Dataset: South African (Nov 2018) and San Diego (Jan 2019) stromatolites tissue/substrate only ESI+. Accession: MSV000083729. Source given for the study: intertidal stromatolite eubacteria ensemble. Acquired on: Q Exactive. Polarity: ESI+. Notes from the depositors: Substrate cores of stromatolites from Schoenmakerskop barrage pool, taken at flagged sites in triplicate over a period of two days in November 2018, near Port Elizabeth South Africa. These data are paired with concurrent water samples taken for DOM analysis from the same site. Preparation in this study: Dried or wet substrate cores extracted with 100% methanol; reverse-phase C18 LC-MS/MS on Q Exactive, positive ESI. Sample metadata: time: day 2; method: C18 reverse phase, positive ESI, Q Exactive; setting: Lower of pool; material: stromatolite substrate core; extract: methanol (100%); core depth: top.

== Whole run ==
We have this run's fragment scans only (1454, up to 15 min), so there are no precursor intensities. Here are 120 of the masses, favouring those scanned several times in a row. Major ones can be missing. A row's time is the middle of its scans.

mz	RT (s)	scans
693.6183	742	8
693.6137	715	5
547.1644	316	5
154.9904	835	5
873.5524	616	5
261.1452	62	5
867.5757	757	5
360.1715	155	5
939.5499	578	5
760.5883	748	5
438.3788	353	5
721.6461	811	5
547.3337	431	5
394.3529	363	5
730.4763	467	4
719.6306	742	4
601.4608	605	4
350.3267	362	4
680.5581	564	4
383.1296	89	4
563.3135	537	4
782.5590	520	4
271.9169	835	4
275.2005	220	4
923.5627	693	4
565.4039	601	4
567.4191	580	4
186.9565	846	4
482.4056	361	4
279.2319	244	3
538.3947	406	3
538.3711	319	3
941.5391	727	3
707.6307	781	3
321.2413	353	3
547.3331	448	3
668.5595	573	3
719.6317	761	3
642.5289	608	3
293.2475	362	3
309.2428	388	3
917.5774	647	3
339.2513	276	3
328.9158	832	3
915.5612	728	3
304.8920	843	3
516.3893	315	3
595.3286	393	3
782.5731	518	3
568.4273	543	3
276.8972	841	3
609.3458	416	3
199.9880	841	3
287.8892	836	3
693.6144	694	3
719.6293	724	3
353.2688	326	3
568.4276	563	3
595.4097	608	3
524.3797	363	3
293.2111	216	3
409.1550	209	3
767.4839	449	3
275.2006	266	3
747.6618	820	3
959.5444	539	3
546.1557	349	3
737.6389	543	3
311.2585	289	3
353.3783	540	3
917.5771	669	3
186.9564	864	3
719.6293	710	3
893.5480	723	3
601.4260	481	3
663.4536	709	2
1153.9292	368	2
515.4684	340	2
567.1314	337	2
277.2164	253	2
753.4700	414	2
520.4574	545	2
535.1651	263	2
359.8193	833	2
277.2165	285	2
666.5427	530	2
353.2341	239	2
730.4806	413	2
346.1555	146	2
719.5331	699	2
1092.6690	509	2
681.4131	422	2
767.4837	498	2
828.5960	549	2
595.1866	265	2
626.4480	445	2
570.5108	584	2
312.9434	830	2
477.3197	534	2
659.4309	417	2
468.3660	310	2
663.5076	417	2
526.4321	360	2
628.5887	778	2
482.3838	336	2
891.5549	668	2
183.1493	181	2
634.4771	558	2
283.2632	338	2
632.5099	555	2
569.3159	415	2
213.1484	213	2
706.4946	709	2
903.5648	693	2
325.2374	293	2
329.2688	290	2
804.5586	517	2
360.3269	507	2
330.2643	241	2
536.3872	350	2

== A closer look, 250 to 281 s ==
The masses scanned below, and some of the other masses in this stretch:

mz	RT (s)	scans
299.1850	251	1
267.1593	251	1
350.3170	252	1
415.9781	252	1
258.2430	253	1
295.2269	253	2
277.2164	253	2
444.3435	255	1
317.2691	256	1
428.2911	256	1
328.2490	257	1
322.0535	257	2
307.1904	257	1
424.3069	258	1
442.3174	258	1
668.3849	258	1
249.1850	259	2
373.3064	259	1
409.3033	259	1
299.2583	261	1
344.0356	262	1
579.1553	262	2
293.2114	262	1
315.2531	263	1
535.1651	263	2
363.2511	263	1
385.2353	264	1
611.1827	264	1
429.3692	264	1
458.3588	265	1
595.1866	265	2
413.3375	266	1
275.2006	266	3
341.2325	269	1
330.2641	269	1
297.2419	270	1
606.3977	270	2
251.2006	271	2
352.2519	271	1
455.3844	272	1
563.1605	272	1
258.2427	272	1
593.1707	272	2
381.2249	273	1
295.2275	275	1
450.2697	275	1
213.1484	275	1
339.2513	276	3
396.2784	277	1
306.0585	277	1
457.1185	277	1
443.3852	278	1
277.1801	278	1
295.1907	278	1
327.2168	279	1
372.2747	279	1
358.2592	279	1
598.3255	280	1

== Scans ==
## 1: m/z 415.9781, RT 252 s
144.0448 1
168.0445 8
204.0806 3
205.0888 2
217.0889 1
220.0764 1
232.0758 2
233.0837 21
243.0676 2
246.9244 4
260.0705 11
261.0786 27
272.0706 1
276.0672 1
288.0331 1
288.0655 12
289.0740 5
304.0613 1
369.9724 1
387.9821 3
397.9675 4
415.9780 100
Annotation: Losses from the precursor: H2O to 397.9675, CO to 387.9821. Ranked ion formulas (unconfirmed): C18H11BrNO6+, score 0.11.

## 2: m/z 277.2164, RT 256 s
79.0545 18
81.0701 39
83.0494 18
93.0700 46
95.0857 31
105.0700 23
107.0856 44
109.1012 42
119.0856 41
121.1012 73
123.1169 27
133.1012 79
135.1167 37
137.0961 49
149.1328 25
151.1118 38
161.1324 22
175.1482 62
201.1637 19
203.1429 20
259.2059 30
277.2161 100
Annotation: Composition C18H29O2+; not identified further. (p = 1.00).
Peaks:
79.0545 C6H7+
81.0701 C6H9+
83.0494 C5H7O+
93.0700 C7H9+
95.0857 C7H11+
105.0700 C8H9+
107.0856 C8H11+
109.1012 C8H13+
119.0856 C9H11+
121.1012 C9H13+
123.1169 C9H15+
133.1012 C10H13+
135.1167 C10H15+
137.0961 C9H13O+
149.1328 C11H17+
151.1118 C10H15O+
161.1324 C12H17+
175.1482 C13H19+
201.1637 C15H21+
203.1429 C14H19O+
259.2059 C18H27O+
277.2161 C18H29O2+ (precursor)

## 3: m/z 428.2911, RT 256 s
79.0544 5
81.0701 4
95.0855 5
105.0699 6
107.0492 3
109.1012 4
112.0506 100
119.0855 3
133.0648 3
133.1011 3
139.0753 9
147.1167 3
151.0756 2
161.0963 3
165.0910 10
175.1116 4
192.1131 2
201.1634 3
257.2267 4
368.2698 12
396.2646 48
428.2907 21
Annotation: C25H38N3O3+; most likely C25H37N3O3 as [M+H]+. No structure assigned. (p = 0.87).
Peaks:
79.0544 C6H7+
81.0701 C6H9+
95.0855 C7H11+
105.0699 C8H9+
112.0506 C4H6N3O+
139.0753 C8H11O2+
165.0910 C10H13O2+
368.2698 C23H34N3O+
396.2646 C24H34N3O2+
428.2907 C25H38N3O3+ (precursor)

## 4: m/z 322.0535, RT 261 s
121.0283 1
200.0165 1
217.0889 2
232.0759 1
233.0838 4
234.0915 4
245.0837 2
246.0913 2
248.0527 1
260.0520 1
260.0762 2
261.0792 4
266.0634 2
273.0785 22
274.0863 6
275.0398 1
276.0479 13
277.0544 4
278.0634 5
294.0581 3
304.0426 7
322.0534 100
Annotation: C18H12NO3S+; most likely C18H11NO3S as [M+H]+. No structure assigned. (p = 0.71).
Peaks:
121.0283 C7H5O2+
200.0165 C11H6NOS+
233.0838 C16H11NO+•
234.0915 C16H12NO+
245.0837 C17H11NO+•
246.0913 C17H12NO+
248.0527 C16H10NS+
260.0520 C17H10NS+
261.0792 C17H11NO2+•
266.0634 C16H12NOS+
273.0785 C18H11NO2+•
274.0863 C18H12NO2+
276.0479 C17H10NOS+
278.0634 C17H12NOS+
294.0581 C17H12NO2S+
304.0426 C18H10NO2S+
322.0534 C18H12NO3S+ (precursor)

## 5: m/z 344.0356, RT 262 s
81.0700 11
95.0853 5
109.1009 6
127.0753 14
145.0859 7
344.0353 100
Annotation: Elutes with scan 4, and the two masses fit one molecule, C18H11NO3S, as [M+H]+ there and [M+Na]+ here. The ion is then C18H11NNaO3S+.

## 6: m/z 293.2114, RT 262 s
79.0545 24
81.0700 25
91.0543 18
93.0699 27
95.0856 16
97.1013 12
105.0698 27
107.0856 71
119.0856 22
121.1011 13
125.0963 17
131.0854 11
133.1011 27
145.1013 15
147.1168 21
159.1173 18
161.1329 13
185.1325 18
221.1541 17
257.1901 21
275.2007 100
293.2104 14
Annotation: Composition C18H29O3+; not identified further. (p = 1.00).
Peaks:
79.0545 C6H7+
81.0700 C6H9+
91.0543 C7H7+
93.0699 C7H9+
95.0856 C7H11+
97.1013 C7H13+
105.0698 C8H9+
107.0856 C8H11+
119.0856 C9H11+
121.1011 C9H13+
125.0963 C8H13O+
131.0854 C10H11+
133.1011 C10H13+
145.1013 C11H13+
147.1168 C11H15+
159.1173 C12H15+
161.1329 C12H17+
221.1541 C14H21O2+
257.1901 C18H25O+
275.2007 C18H27O2+
293.2104 C18H29O3+ (precursor)

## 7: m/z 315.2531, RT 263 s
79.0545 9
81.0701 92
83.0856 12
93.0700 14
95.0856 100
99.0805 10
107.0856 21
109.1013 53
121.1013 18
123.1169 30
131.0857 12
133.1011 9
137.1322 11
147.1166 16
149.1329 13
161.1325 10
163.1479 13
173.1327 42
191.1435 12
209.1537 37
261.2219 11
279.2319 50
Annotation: C18H35O4+; most likely C18H34O4 as [M+H]+. No structure assigned. (p = 0.81).
Possible structures for C18H34O4 [M+H]+ (probability):
18-hydroxy-(9,10)-epoxy-octadecanoate, O=C(O)CCCCCCCC1OC1CCCCCCCCO (0.10)
none of these (0.90)
Peaks:
79.0545 C6H7+
81.0701 C6H9+
83.0856 C6H11+
93.0700 C7H9+
95.0856 C7H11+
99.0805 C6H11O+
107.0856 C8H11+
109.1013 C8H13+
121.1013 C9H13+
123.1169 C9H15+
131.0857 C10H11+
133.1011 C10H13+
137.1322 C10H17+
147.1166 C11H15+
149.1329 C11H17+
161.1325 C12H17+
163.1479 C12H19+
173.1327 C13H17+
261.2219 C18H29O+
279.2319 C18H31O2+

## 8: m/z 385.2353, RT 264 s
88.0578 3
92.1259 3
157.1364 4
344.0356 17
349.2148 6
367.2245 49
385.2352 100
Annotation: Composition C22H34NaO4+; not identified further. (p = 0.95).
Peaks:
367.2245 C22H32NaO3+
385.2352 C22H34NaO4+ (precursor)

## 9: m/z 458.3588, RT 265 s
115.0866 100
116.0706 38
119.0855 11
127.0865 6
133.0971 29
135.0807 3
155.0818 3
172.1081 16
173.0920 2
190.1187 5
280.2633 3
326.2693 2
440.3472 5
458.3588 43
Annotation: C24H48N3O5+; most likely C24H47N3O5 as [M+H]+. No structure assigned. (p = 1.00). Class: Carboxylic acids and derivatives.
Possible structures for C24H47N3O5 [M+H]+ (probability):
CCCCCCCCCCCCCCC(O)CC(=O)NCC(=O)NC(CCCN)C(=O)O (in silico) (0.22)
none of these (0.78)
Peaks:
115.0866 C5H11N2O+
116.0706 C5H10NO2+
119.0855 C9H11+
127.0865 C6H11N2O+
133.0971 C5H13N2O2+
172.1081 C7H14N3O2+
190.1187 C7H16N3O3+
440.3472 C24H46N3O4+
458.3588 C24H48N3O5+ (precursor)

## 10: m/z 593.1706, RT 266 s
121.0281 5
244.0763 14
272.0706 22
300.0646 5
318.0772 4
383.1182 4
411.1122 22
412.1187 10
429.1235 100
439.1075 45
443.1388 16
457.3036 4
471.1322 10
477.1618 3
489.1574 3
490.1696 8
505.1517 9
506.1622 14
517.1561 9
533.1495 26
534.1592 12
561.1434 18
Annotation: Losses from the precursor: CH4O to 561.1434, C2H4O2 to 533.1495.

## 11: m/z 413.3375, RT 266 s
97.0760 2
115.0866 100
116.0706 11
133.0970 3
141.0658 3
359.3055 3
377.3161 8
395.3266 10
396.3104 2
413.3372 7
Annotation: C23H45N2O4+; most likely C23H44N2O4 as [M+H]+. No structure assigned. (p = 0.94). Class: Carboxylic acids and derivatives.
Peaks:
115.0866 C5H11N2O+
116.0706 C5H10NO2+
377.3161 C23H41N2O2+
395.3266 C23H43N2O3+
413.3372 C23H45N2O4+ (precursor)

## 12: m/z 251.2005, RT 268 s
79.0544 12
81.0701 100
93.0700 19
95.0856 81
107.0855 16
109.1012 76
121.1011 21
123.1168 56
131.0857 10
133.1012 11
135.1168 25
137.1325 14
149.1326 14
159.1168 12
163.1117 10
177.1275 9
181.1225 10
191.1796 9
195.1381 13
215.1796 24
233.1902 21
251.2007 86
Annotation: Composition C16H27O2+; not identified further. (p = 1.00). Class: Fatty Acyls.
Peaks:
79.0544 C6H7+
81.0701 C6H9+
93.0700 C7H9+
95.0856 C7H11+
107.0855 C8H11+
109.1012 C8H13+
121.1011 C9H13+
123.1168 C9H15+
131.0857 C10H11+
133.1012 C10H13+
135.1168 C10H15+
137.1325 C10H17+
149.1326 C11H17+
163.1117 C11H15O+
177.1275 C12H17O+
181.1225 C11H17O2+
191.1796 C14H23+
195.1381 C12H19O2+
215.1796 C16H23+
233.1902 C16H25O+
251.2007 C16H27O2+ (precursor)

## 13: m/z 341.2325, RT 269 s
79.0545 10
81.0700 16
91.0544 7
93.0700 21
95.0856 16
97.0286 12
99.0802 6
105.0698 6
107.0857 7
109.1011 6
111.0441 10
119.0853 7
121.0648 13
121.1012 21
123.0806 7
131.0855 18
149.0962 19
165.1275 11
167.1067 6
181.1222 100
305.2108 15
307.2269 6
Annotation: Composition C19H33O5+; not identified further. (p = 0.97).
Peaks:
79.0545 C6H7+
81.0700 C6H9+
91.0544 C7H7+
93.0700 C7H9+
95.0856 C7H11+
97.0286 C5H5O2+
99.0802 C6H11O+
105.0698 C8H9+
107.0857 C8H11+
109.1011 C8H13+
111.0441 C6H7O2+
119.0853 C9H11+
121.0648 C8H9O+
121.1012 C9H13+
123.0806 C8H11O+
131.0855 C10H11+
149.0962 C10H13O+
165.1275 C11H17O+
167.1067 C10H15O2+
181.1222 C11H17O2+
305.2108 C19H29O3+

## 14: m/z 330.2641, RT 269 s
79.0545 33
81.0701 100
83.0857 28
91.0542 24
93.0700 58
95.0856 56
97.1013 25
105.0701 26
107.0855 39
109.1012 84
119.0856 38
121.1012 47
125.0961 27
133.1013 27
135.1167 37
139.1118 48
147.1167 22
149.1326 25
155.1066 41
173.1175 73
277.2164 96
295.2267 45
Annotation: Composition C18H36NO4+; not identified further. (p = 1.00).
Peaks:
79.0545 C6H7+
81.0701 C6H9+
83.0857 C6H11+
91.0542 C7H7+
93.0700 C7H9+
95.0856 C7H11+
97.1013 C7H13+
105.0701 C8H9+
107.0855 C8H11+
109.1012 C8H13+
119.0856 C9H11+
121.1012 C9H13+
125.0961 C8H13O+
133.1013 C10H13+
135.1167 C10H15+
139.1118 C9H15O+
147.1167 C11H15+
149.1326 C11H17+
155.1066 C9H15O2+
173.1175 C9H17O3+
277.2164 C18H29O2+
295.2267 C18H31O3+

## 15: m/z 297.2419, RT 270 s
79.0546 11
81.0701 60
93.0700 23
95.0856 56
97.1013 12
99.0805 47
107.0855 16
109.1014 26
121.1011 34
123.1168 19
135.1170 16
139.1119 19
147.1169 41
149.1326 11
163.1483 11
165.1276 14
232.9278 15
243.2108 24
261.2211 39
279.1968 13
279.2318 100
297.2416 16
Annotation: Composition C18H33O3+; not identified further. (p = 1.00).
Peaks:
79.0546 C6H7+
81.0701 C6H9+
93.0700 C7H9+
95.0856 C7H11+
97.1013 C7H13+
99.0805 C6H11O+
107.0855 C8H11+
109.1014 C8H13+
121.1011 C9H13+
123.1168 C9H15+
135.1170 C10H15+
139.1119 C9H15O+
147.1169 C11H15+
149.1326 C11H17+
163.1483 C12H19+
165.1276 C11H17O+
243.2108 C18H27+
261.2211 C18H29O+
279.2318 C18H31O2+
297.2416 C18H33O3+ (precursor)

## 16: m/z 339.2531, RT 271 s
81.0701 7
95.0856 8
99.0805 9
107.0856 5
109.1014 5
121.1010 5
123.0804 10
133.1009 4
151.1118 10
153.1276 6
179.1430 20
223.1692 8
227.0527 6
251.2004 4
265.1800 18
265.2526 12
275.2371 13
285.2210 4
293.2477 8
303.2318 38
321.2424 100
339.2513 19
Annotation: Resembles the [M+H]+ spectrum of FA 18:2;O (m/z 297.2424); the precursor differs by +C2H2O. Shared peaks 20, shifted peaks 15. Formula C20H34O4, [M+H]+. The formula is firmer than the structure.
Peaks:
81.0701 C6H9+
95.0856 C7H11+
99.0805 C6H11O+
107.0856 C8H11+
109.1014 C8H13+
121.1010 C9H13+
123.0804 C8H11O+
133.1009 C10H13+
151.1118 C10H15O+
153.1276 C10H17O+
179.1430 C12H19O+
223.1692 C14H23O2+
265.1800 C16H25O3+
275.2371 C19H31O+
285.2210 C20H29O+
293.2477 C19H33O2+
303.2318 C20H31O2+
321.2424 C20H33O3+
339.2513 C20H35O4+ (precursor)

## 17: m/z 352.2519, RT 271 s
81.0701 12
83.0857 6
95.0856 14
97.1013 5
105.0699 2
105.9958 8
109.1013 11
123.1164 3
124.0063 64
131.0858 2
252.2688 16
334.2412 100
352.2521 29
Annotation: C17H38NO4S+; most likely C17H37NO4S as [M+H]+. No structure assigned. (p = 0.99). Class: Organic sulfonic acids and derivatives.
Peaks:
81.0701 C6H9+
83.0857 C6H11+
95.0856 C7H11+
97.1013 C7H13+
105.9958 C2H4NO2S+
109.1013 C8H13+
124.0063 C2H6NO3S+
252.2688 C17H34N+
334.2412 C17H36NO3S+
352.2521 C17H38NO4S+ (precursor)

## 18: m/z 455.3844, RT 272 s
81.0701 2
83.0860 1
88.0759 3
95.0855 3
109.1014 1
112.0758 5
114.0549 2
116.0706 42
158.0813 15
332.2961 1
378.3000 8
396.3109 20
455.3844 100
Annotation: Composition C26H51N2O4+; not identified further. (p = 1.00). Class: Carboxylic acids and derivatives.
Peaks:
81.0701 C6H9+
88.0759 C4H10NO+
95.0855 C7H11+
112.0758 C6H10NO+
116.0706 C5H10NO2+
158.0813 C7H12NO3+
378.3000 C23H40NO3+
396.3109 C23H42NO4+
455.3844 C26H51N2O4+ (precursor)

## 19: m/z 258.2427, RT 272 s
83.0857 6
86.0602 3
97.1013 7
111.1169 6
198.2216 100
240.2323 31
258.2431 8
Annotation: Level 3: related to the [M+H]+ ion of N-(10-hydroxy-10-methylundecyl)acetamide, CC(=O)NCCCCCCCCCC(C)(C)O, with +CH2 (+14.0157 Da). (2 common, 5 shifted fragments) Formula C15H31NO2, [M+H]+. Suggests one more CH2 (methylated form or homolog). Treat the relationship as a lead only.
Peaks:
83.0857 C6H11+
86.0602 C4H8NO+
97.1013 C7H13+
111.1169 C8H15+
198.2216 C13H28N+
240.2323 C15H30NO+
258.2431 C15H32NO2+ (precursor)

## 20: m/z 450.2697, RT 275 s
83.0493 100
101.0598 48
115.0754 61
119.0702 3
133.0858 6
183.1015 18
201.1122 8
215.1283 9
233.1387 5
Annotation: C21H40NO9+; most likely C21H36O9 as [M+NH4]+. No structure assigned. (p = 0.99). Class: Carboxylic acids and derivatives.
Peaks:
83.0493 C5H7O+
101.0598 C5H9O2+
115.0754 C6H11O2+
133.0858 C6H13O3+
183.1015 C10H15O3+
201.1122 C10H17O4+
215.1283 C11H19O4+
233.1387 C11H21O5+

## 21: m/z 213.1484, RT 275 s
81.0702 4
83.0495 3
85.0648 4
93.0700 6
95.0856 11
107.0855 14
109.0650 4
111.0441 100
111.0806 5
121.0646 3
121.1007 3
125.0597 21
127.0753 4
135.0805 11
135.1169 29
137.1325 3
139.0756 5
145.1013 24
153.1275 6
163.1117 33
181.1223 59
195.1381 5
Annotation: C12H21O3+; most likely C12H20O3 as [M+H]+. No structure assigned. (p = 0.97).
Possible structures for C12H20O3 [M+H]+ (probability):
3-hexylidene-4-methoxy-5-methyloxolan-2-one, CCCCCC=C1C(=O)OC(C)C1OC (0.06)
3-hexan-2-yl-4-(methoxymethyl)-2H-furan-5-one, CCCCC(C)C1=C(COC)C(=O)OC1 (0.04)
5-methoxy-3,4-dimethyl-5-pentylfuran-2-one, CCCCCC1(OC)OC(=O)C(C)=C1C (0.04)
none of these (0.86)
Peaks:
93.0700 C7H9+
95.0856 C7H11+
107.0855 C8H11+
111.0441 C6H7O2+
111.0806 C7H11O+
125.0597 C7H9O2+
127.0753 C7H11O2+
135.0805 C9H11O+
135.1169 C10H15+
139.0756 C8H11O2+
145.1013 C11H13+
153.1275 C10H17O+
163.1117 C11H15O+
181.1223 C11H17O2+
195.1381 C12H19O2+

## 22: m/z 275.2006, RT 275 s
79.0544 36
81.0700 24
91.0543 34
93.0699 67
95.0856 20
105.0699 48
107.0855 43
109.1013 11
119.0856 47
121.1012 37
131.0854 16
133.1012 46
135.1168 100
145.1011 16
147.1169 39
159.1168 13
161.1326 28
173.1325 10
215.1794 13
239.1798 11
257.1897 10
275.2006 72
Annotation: Composition C18H27O2+; not identified further. (p = 1.00). Class: Fatty Acyls.
Peaks:
79.0544 C6H7+
81.0700 C6H9+
91.0543 C7H7+
93.0699 C7H9+
95.0856 C7H11+
105.0699 C8H9+
107.0855 C8H11+
109.1013 C8H13+
119.0856 C9H11+
121.1012 C9H13+
131.0854 C10H11+
133.1012 C10H13+
135.1168 C10H15+
145.1011 C11H13+
147.1169 C11H15+
159.1168 C12H15+
161.1326 C12H17+
173.1325 C13H17+
215.1794 C16H23+
239.1798 C18H23+
257.1897 C18H25O+
275.2006 C18H27O2+ (precursor)

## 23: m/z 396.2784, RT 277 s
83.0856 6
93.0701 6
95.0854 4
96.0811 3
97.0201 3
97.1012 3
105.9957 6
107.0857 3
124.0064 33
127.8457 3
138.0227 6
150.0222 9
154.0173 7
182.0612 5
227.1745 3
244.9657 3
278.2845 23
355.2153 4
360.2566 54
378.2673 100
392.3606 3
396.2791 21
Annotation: C19H42NO5S+; most likely C19H41NO5S as [M+H]+. No structure assigned. (p = 0.95). Class: Organic sulfonic acids and derivatives.
Possible structures for C19H41NO5S [M+H]+ (probability):
CCCCCCCCCCCCCCC(O)CC(O)C(N)CS(=O)(=O)O (in silico) (0.15)
CCCCCCCCCCCCCCCC(O)C(O)C(N)CS(=O)(=O)O (in silico) (0.05)
none of these (0.80)
Peaks:
83.0856 C6H11+
93.0701 C7H9+
105.9957 C2H4NO2S+
124.0064 C2H6NO3S+
138.0227 C3H8NO3S+
150.0222 C4H8NO3S+
154.0173 C3H8NO4S+
360.2566 C19H38NO3S+
378.2673 C19H40NO4S+
396.2791 C19H42NO5S+ (precursor)

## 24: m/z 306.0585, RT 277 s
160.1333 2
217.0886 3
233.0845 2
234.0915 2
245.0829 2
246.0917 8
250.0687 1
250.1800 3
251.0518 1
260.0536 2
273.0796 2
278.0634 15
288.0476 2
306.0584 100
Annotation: C18H12NO2S+; most likely C18H11NO2S as [M+H]+. No structure assigned. (p = 0.75).
Peaks:
217.0886 C16H11N+•
233.0845 C16H11NO+•
234.0915 C16H12NO+
245.0829 C17H11NO+•
246.0917 C17H12NO+
250.0687 C16H12NS+
251.0518 C16H11OS+
260.0536 C17H10NS+
273.0796 C18H11NO2+•
278.0634 C17H12NOS+
288.0476 C18H10NOS+
306.0584 C18H12NO2S+ (precursor)

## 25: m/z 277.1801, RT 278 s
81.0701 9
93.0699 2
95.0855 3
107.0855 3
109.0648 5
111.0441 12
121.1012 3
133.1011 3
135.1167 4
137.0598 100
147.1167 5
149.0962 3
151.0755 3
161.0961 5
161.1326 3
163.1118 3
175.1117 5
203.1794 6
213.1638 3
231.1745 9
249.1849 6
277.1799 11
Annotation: Composition C17H25O3+; not identified further. (p = 1.00).
Peaks:
81.0701 C6H9+
109.0648 C7H9O+
111.0441 C6H7O2+
137.0598 C8H9O2+
147.1167 C11H15+
161.0961 C11H13O+
175.1117 C12H15O+
203.1794 C15H23+
231.1745 C16H23O+
249.1849 C16H25O2+
277.1799 C17H25O3+ (precursor)

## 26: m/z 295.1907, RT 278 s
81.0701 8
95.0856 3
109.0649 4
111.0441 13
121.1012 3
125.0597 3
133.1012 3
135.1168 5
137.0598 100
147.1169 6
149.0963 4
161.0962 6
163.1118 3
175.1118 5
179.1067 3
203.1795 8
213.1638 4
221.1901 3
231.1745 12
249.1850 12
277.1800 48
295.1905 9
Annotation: Composition C17H27O4+; not identified further. (p = 0.99).
Peaks:
81.0701 C6H9+
109.0649 C7H9O+
111.0441 C6H7O2+
135.1168 C10H15+
137.0598 C8H9O2+
147.1169 C11H15+
161.0962 C11H13O+
175.1118 C12H15O+
203.1795 C15H23+
231.1745 C16H23O+
249.1850 C16H25O2+
277.1800 C17H25O3+
295.1905 C17H27O4+ (precursor)

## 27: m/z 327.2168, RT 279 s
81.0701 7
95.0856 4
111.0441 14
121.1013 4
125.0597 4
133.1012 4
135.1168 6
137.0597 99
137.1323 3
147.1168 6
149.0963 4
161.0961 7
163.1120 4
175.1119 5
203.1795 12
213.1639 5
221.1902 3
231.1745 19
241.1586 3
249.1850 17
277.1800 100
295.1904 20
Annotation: C18H31O5+; most likely C18H30O5 as [M+H]+. No structure assigned. (p = 0.97).
Possible structures for C18H30O5 [M+H]+ (probability):
11-(2-methoxy-3,4-dimethyl-5-oxofuran-2-yl)undecanoic acid, COC1(CCCCCCCCCCC(=O)O)OC(=O)C(C)=C1C (0.41)
COC(=O)CCCCCCCCCCC1(O)OC(=O)C(C)=C1C (0.11)
none of these (0.48)
Peaks:
81.0701 C6H9+
95.0856 C7H11+
111.0441 C6H7O2+
125.0597 C7H9O2+
135.1168 C10H15+
137.0597 C8H9O2+
147.1168 C11H15+
161.0961 C11H13O+
175.1119 C12H15O+
203.1795 C15H23+
213.1639 C16H21+
231.1745 C16H23O+
249.1850 C16H25O2+
277.1800 C17H25O3+
295.1904 C17H27O4+

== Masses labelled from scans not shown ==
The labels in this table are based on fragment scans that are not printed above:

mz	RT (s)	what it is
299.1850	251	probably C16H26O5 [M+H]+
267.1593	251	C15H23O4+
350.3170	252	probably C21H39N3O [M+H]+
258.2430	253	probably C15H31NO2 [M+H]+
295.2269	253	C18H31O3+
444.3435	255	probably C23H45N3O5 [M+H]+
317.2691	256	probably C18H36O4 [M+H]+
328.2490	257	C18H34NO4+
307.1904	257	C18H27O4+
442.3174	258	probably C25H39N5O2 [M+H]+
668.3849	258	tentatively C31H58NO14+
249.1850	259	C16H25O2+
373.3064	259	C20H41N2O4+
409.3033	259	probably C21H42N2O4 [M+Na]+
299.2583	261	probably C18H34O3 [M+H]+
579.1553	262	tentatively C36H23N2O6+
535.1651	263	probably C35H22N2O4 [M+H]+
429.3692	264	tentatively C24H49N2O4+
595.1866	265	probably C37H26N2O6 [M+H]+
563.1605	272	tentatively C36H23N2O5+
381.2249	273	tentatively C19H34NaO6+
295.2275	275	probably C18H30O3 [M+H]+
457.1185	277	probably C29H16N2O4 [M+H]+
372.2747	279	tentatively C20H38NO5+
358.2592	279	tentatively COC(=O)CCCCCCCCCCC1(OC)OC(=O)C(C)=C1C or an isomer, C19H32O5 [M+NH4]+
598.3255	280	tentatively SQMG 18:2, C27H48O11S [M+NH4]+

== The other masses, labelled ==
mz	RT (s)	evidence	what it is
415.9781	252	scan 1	unknown
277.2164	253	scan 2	C18H29O2+
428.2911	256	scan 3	probably C25H37N3O3 [M+H]+
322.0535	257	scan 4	probably C18H11NO3S [M+H]+
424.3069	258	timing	probably [M+H-H2O]+ of the molecule that gives 442.3174 (C25H39N5O2)
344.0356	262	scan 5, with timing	probably [M+Na]+ of the molecule that gives 322.0535 (C18H11NO3S)
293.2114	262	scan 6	C18H29O3+
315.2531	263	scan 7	probably C18H34O4 [M+H]+
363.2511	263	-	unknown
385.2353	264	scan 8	C22H34NaO4+
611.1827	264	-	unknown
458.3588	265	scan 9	probably C24H47N3O5 [M+H]+
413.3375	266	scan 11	probably C23H44N2O4 [M+H]+
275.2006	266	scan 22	C18H27O2+
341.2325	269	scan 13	C19H33O5+
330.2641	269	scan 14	C18H36NO4+
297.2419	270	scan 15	C18H33O3+
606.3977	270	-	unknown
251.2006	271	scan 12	C16H27O2+
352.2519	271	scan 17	probably C17H37NO4S [M+H]+
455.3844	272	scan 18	C26H51N2O4+
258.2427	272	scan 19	probably C15H31NO2 [M+H]+
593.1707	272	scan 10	unknown
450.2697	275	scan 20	probably C21H36O9 [M+NH4]+
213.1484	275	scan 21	probably C12H20O3 [M+H]+
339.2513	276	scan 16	probably C20H34O4 [M+H]+
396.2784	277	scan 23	probably C19H41NO5S [M+H]+
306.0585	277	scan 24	probably C18H11NO2S [M+H]+
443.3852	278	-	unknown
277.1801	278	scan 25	C17H25O3+
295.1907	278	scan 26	C17H27O4+
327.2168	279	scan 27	probably C18H30O5 [M+H]+

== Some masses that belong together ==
- At 257 s, 2 masses probably come from one molecule, C18H11NO3S: 322.0535 [M+H]+ and 344.0356 [M+Na]+.
- At 258 s, 2 masses probably come from one molecule, C25H39N5O2: 442.3174 [M+H]+ and 424.3069 [M+H-H2O]+.